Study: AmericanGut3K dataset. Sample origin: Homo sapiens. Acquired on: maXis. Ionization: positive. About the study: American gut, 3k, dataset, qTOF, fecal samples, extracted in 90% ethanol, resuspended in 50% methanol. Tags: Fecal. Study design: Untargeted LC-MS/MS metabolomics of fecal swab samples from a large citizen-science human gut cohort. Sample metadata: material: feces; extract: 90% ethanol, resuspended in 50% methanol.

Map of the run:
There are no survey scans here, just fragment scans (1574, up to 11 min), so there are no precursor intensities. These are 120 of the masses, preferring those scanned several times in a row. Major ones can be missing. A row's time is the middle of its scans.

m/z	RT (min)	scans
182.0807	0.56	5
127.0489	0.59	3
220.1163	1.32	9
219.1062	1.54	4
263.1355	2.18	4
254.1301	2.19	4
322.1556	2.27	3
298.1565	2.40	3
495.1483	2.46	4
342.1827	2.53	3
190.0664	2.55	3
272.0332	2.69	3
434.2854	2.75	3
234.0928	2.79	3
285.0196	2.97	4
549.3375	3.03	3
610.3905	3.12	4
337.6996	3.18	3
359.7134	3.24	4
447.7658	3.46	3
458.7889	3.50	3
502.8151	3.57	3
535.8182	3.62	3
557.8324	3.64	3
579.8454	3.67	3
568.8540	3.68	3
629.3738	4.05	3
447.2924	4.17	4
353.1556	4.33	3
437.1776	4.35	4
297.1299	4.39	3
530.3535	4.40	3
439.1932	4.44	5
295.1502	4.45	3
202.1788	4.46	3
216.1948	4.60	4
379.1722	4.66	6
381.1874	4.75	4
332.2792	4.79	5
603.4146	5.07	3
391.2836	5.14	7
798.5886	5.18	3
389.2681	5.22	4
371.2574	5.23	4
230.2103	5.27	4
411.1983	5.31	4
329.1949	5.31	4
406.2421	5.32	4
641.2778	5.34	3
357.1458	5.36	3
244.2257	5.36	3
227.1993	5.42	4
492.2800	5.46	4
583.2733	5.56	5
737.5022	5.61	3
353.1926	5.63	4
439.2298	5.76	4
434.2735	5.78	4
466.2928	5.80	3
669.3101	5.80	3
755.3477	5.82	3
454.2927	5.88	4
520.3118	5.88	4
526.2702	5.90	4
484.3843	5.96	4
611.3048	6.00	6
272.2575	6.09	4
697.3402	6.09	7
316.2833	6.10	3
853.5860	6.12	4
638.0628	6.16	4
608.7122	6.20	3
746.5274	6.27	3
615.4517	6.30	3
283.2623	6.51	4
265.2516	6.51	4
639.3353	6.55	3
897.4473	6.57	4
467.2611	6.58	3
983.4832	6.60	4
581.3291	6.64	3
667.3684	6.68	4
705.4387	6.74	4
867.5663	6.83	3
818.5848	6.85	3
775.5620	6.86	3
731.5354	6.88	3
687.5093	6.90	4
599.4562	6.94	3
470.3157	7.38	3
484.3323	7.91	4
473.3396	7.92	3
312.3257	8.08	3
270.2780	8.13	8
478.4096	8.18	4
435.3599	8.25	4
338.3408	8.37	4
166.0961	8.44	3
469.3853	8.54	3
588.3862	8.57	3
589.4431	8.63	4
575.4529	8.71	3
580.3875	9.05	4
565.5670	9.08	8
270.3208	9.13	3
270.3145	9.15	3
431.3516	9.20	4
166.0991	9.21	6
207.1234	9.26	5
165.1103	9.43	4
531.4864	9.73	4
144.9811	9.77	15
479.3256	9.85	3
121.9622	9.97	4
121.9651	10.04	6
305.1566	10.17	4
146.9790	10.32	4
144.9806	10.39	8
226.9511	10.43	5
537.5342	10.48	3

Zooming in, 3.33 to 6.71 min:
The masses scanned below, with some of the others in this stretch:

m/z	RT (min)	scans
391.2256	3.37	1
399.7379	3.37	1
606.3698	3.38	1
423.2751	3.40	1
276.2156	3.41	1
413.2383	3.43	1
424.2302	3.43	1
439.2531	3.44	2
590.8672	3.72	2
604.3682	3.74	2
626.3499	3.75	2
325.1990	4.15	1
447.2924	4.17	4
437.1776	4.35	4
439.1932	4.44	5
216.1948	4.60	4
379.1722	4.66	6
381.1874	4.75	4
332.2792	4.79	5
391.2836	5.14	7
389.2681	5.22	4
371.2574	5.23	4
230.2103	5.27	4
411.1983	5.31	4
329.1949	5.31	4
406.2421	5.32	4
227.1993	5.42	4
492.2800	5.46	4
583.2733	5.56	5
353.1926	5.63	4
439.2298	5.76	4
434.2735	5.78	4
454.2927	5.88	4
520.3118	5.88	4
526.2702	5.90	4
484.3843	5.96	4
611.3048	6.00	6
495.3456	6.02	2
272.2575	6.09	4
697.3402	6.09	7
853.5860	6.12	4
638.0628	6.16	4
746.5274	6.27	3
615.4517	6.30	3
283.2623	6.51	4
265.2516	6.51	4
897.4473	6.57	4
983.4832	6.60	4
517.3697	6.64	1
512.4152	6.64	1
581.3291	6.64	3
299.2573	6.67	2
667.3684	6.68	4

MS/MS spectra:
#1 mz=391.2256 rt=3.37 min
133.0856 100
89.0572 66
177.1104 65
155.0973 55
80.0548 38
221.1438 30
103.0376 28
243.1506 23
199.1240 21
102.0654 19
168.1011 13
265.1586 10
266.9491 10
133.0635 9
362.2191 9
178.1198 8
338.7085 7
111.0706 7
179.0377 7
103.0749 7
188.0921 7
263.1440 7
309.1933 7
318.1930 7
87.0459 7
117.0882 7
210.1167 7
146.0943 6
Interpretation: Reads as magnesium adduct ion (MgC14H36N2O7Na+).

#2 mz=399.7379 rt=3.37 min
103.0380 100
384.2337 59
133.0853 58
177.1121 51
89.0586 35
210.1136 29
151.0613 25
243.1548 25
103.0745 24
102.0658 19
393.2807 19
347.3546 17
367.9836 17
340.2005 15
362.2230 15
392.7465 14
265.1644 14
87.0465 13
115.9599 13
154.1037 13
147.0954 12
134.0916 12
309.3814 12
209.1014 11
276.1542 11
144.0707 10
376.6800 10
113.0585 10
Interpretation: Fragments with one fitting formula: 133.0853 C6H13O3+, 103.0380 C4H7O3+, 89.0586 C4H9O2+.

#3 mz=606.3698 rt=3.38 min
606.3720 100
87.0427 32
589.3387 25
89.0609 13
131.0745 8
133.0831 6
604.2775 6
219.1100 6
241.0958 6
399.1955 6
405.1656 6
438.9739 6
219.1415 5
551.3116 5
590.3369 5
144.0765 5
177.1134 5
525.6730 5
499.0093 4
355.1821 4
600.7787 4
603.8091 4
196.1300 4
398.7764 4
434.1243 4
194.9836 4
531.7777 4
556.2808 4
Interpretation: Losses from the precursor: NH3 to 589.3387. Fragments with one fitting formula: 87.0427 C4H7O2+.

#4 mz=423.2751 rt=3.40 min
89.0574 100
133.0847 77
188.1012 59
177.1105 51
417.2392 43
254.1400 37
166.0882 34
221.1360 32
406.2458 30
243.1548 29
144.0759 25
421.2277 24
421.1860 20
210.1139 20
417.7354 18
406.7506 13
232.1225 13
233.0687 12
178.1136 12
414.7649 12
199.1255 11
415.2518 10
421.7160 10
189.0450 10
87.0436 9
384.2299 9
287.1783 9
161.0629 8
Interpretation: Losses from the precursor: NH3 to 406.2458. Fragments with one fitting formula: 87.0436 C4H7O2+.

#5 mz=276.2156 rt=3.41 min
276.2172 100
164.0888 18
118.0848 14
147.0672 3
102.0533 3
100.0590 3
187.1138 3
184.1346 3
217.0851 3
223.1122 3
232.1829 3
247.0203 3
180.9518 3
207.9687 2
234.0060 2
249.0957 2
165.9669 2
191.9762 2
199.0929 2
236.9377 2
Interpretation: Fragments with one fitting formula: 118.0848 C5H12NO2+, 102.0533 C4H8NO2+.

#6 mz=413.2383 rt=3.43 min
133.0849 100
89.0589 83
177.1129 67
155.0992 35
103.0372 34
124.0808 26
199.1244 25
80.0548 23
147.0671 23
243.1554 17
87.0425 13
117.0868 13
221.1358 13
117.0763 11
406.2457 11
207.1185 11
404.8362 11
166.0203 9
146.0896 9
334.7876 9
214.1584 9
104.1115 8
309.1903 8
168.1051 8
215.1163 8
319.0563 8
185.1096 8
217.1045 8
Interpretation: Reads as magnesium adduct ion (MgC15H39N3O6S+).

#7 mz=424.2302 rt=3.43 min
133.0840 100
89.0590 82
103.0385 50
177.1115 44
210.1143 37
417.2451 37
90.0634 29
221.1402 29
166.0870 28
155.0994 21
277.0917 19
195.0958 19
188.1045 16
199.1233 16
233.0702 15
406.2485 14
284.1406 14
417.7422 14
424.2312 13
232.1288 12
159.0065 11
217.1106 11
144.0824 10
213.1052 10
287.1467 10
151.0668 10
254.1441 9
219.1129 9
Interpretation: Fragments with one fitting formula: 103.0385 C4H7O3+, 89.0590 C4H9O2+.

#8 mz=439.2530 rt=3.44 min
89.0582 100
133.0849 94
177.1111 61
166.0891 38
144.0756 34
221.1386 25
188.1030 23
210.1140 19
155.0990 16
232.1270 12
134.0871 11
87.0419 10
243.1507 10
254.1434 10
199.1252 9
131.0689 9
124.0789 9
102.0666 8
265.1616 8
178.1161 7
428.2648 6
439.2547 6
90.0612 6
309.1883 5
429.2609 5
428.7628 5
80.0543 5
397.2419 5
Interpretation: Best ion formula, uncertain: C20H39O10+. A better scan would help confirm this.
Peak formulas, by exact mass: 439.2547: precursor | 397.2419: C18H37O9+ (C2H2O lost) | 309.1883: C14H29O7+ (C6H10O3 lost) | 265.1616: C12H25O6+ (C8H14O4 lost) | 177.1111: C8H17O4+ | 133.0849: C6H13O3+ | 131.0689: C6H11O3+ | 89.0582: C4H9O2+

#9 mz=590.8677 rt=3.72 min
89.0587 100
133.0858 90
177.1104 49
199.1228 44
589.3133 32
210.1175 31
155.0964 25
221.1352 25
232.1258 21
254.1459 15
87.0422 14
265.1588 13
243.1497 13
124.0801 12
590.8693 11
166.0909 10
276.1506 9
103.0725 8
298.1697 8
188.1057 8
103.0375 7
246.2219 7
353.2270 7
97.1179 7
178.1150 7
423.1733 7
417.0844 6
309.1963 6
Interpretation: Fragments with one fitting formula: 133.0858 C6H13O3+, 103.0375 C4H7O3+, 89.0587 C4H9O2+.

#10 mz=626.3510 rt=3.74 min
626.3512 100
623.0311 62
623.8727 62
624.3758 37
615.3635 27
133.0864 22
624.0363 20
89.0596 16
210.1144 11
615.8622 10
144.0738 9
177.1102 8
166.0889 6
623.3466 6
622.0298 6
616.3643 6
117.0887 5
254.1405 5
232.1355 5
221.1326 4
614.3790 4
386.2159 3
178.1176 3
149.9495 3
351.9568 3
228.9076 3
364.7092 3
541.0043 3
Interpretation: Best ion formula, uncertain: C30H53NNaO11+. This ion alone may not settle the call. Some main peaks are unassigned, so the spectrum may be mixed.

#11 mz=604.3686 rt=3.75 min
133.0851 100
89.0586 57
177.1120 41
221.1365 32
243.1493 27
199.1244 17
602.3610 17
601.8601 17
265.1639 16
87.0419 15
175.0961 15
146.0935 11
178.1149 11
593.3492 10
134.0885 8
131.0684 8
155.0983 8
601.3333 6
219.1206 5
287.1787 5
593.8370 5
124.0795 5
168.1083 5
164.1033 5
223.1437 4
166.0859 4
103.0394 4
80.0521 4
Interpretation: Best ion formula, uncertain: C30H54NO11+. A better scan would help confirm this.
Peak formulas, by exact mass: 287.1787: C22H23+ | 265.1639: C12H25O6+ | 221.1365: C10H21O5+ | 219.1206: C10H19O5+ | 177.1120: C8H17O4+ | 175.0961: C8H15O4+ | 166.0859: C9H12NO2+ | 133.0851: C6H13O3+ | 131.0684: C6H11O3+ | 89.0586: C4H9O2+

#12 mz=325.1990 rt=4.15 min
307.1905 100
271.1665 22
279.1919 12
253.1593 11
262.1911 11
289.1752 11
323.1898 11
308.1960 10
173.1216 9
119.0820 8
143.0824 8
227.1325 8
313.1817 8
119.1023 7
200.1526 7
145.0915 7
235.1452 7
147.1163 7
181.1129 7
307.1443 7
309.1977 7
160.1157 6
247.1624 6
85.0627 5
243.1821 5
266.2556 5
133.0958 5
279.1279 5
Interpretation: Losses from the precursor: 2 H2O to 289.1752, CH2O2 to 279.1919, 3 H2O to 271.1665. Fragments with one fitting formula: 147.1163 C11H15+.

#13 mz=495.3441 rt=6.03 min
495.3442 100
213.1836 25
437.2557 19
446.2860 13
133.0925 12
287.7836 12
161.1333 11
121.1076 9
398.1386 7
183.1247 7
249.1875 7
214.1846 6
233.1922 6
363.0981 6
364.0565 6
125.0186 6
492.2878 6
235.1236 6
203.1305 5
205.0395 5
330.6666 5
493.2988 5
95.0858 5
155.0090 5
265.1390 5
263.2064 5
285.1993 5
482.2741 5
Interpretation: Ion formula C30H48NaO4+; adduct and structure open. This ion alone may not settle the call.

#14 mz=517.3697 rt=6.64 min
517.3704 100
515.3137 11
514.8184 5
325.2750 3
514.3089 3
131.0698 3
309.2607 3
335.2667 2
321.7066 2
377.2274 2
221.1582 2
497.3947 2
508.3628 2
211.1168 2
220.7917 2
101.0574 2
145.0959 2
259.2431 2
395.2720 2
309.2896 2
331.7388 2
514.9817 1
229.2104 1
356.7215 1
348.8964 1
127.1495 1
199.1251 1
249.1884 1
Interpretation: Best ion formula, uncertain: C28H53O8+. A better scan would help confirm this.

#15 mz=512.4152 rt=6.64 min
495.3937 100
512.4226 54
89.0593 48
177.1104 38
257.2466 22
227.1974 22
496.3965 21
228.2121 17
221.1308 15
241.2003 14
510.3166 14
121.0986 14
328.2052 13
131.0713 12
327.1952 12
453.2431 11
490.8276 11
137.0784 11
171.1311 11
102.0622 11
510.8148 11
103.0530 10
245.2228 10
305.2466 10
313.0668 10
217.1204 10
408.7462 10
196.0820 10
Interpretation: Fragments with one fitting formula: 103.0530 C8H7+, 89.0593 C4H9O2+.

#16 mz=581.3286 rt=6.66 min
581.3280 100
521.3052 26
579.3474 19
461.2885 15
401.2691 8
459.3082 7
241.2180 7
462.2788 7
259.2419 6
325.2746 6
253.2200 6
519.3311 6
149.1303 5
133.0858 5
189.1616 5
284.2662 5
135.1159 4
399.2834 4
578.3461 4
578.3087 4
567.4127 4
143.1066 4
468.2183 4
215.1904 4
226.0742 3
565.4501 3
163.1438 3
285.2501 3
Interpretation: Best ion formula, uncertain: C31H49O10+. A better scan would help confirm this.

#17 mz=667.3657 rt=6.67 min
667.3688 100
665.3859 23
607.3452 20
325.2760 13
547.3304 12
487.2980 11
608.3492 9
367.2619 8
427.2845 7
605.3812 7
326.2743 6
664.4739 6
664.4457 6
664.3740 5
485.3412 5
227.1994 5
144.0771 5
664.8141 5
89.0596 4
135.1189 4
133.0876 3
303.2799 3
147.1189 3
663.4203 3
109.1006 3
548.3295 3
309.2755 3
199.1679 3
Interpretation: Losses from the precursor: C6H12O6 to 487.2980. Fragments with one fitting formula: 109.1006 C8H13+, 89.0596 C4H9O2+.

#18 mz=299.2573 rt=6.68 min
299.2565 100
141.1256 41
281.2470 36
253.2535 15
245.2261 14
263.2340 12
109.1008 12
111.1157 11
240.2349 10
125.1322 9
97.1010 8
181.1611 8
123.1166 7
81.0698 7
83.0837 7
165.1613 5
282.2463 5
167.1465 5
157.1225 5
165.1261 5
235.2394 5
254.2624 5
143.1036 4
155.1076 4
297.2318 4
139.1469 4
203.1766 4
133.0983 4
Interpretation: Likely formula C18H34O3 ([M+H]+, ion C18H35O3+).
Chance of each structure for C18H34O3 [M+H]+: 0.25 10-Oxooctadecanoic acid, CCCCCCCCC(=O)CCCCCCCCC(=O)O | 0.05 FA 18:1+1O, CCCCCCCCC1OC1CCCCCCCC(=O)O | 0.70 not listed
Peak formulas, by exact mass: 299.2565: precursor | 281.2470: C18H33O2+ (H2O lost) | 263.2340: C18H31O+ (2 H2O lost) | 245.2261: C18H29+ (3 H2O lost) | 235.2394: C17H31+ (CH2O2 + H2O lost) | 141.1256: C9H17O+ (C9H18O2 lost) | 139.1469: C10H19+ (C8H16O3 lost) | 125.1322: C9H17+ (C9H18O3 lost) | 123.1166: C9H15+ (C9H20O3 lost) | 111.1157: C8H15+ (C10H20O3 lost) | 109.1008: C8H13+ (C10H22O3 lost) | 97.1010: C7H13+ | 81.0698: C6H9+

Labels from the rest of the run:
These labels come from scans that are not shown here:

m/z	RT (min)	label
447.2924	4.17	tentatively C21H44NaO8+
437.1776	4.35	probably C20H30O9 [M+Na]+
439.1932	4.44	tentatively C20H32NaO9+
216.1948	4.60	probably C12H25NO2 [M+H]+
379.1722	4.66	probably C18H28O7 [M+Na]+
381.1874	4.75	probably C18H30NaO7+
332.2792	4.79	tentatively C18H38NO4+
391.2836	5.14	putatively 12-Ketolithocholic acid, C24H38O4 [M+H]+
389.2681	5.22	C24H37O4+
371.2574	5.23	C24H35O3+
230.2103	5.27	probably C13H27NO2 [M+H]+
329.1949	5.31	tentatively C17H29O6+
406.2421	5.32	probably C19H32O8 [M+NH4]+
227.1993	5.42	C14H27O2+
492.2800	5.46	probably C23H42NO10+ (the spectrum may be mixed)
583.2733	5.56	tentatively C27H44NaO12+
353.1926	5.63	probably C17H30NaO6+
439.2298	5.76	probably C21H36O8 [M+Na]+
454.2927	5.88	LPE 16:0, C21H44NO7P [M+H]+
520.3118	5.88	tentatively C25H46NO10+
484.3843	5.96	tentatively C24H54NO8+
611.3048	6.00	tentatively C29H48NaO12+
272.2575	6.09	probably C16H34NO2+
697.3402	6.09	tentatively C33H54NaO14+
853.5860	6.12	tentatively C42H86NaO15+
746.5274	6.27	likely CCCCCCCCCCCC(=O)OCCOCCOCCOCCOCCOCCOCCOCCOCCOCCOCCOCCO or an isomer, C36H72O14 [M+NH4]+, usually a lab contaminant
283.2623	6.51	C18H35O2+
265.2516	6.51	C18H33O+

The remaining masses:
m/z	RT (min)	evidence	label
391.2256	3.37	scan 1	probably a magnesium adduct ion, in a PEG-type series, so probably a contaminant
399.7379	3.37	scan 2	no label
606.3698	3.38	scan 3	no label
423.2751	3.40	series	likely an ethoxylated polymer, one of a series 44.026 Da apart in neutral mass
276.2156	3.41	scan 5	no label
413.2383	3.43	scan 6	probably a magnesium adduct ion, in a PEG-type series, so probably a contaminant
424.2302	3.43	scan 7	no label
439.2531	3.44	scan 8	tentatively C20H39O10+
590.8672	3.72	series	likely an ethoxylated polymer, one of a series 44.026 Da apart in neutral mass
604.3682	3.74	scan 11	tentatively C30H54NO11+, in a PEG-type series, so probably a contaminant
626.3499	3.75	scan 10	tentatively C30H53NNaO11+ (the spectrum may be mixed)
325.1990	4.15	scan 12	no label
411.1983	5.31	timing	probably [M+Na]+ of the molecule that gives 406.2421 (C19H32O8)
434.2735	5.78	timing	probably [M+NH4]+ of the molecule that gives 439.2298 (C21H36O8)
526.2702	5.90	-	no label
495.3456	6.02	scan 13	probably C30H48NaO4+
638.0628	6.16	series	likely an ethoxylated polymer, one of a series 44.026 Da apart in neutral mass
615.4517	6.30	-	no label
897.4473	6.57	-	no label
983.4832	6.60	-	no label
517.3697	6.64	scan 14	tentatively C28H53O8+
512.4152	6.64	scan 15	no label
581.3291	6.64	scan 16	tentatively C31H49O10+
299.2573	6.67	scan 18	probably C18H34O3 [M+H]+
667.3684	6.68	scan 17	no label

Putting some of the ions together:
- At 5.32 min, 2 masses probably come from one molecule, C19H32O8: 406.2421 [M+NH4]+ and 411.1983 [M+Na]+.
- At 5.76 min, 2 masses probably come from one molecule, C21H36O8: 439.2298 [M+Na]+ and 434.2735 [M+NH4]+.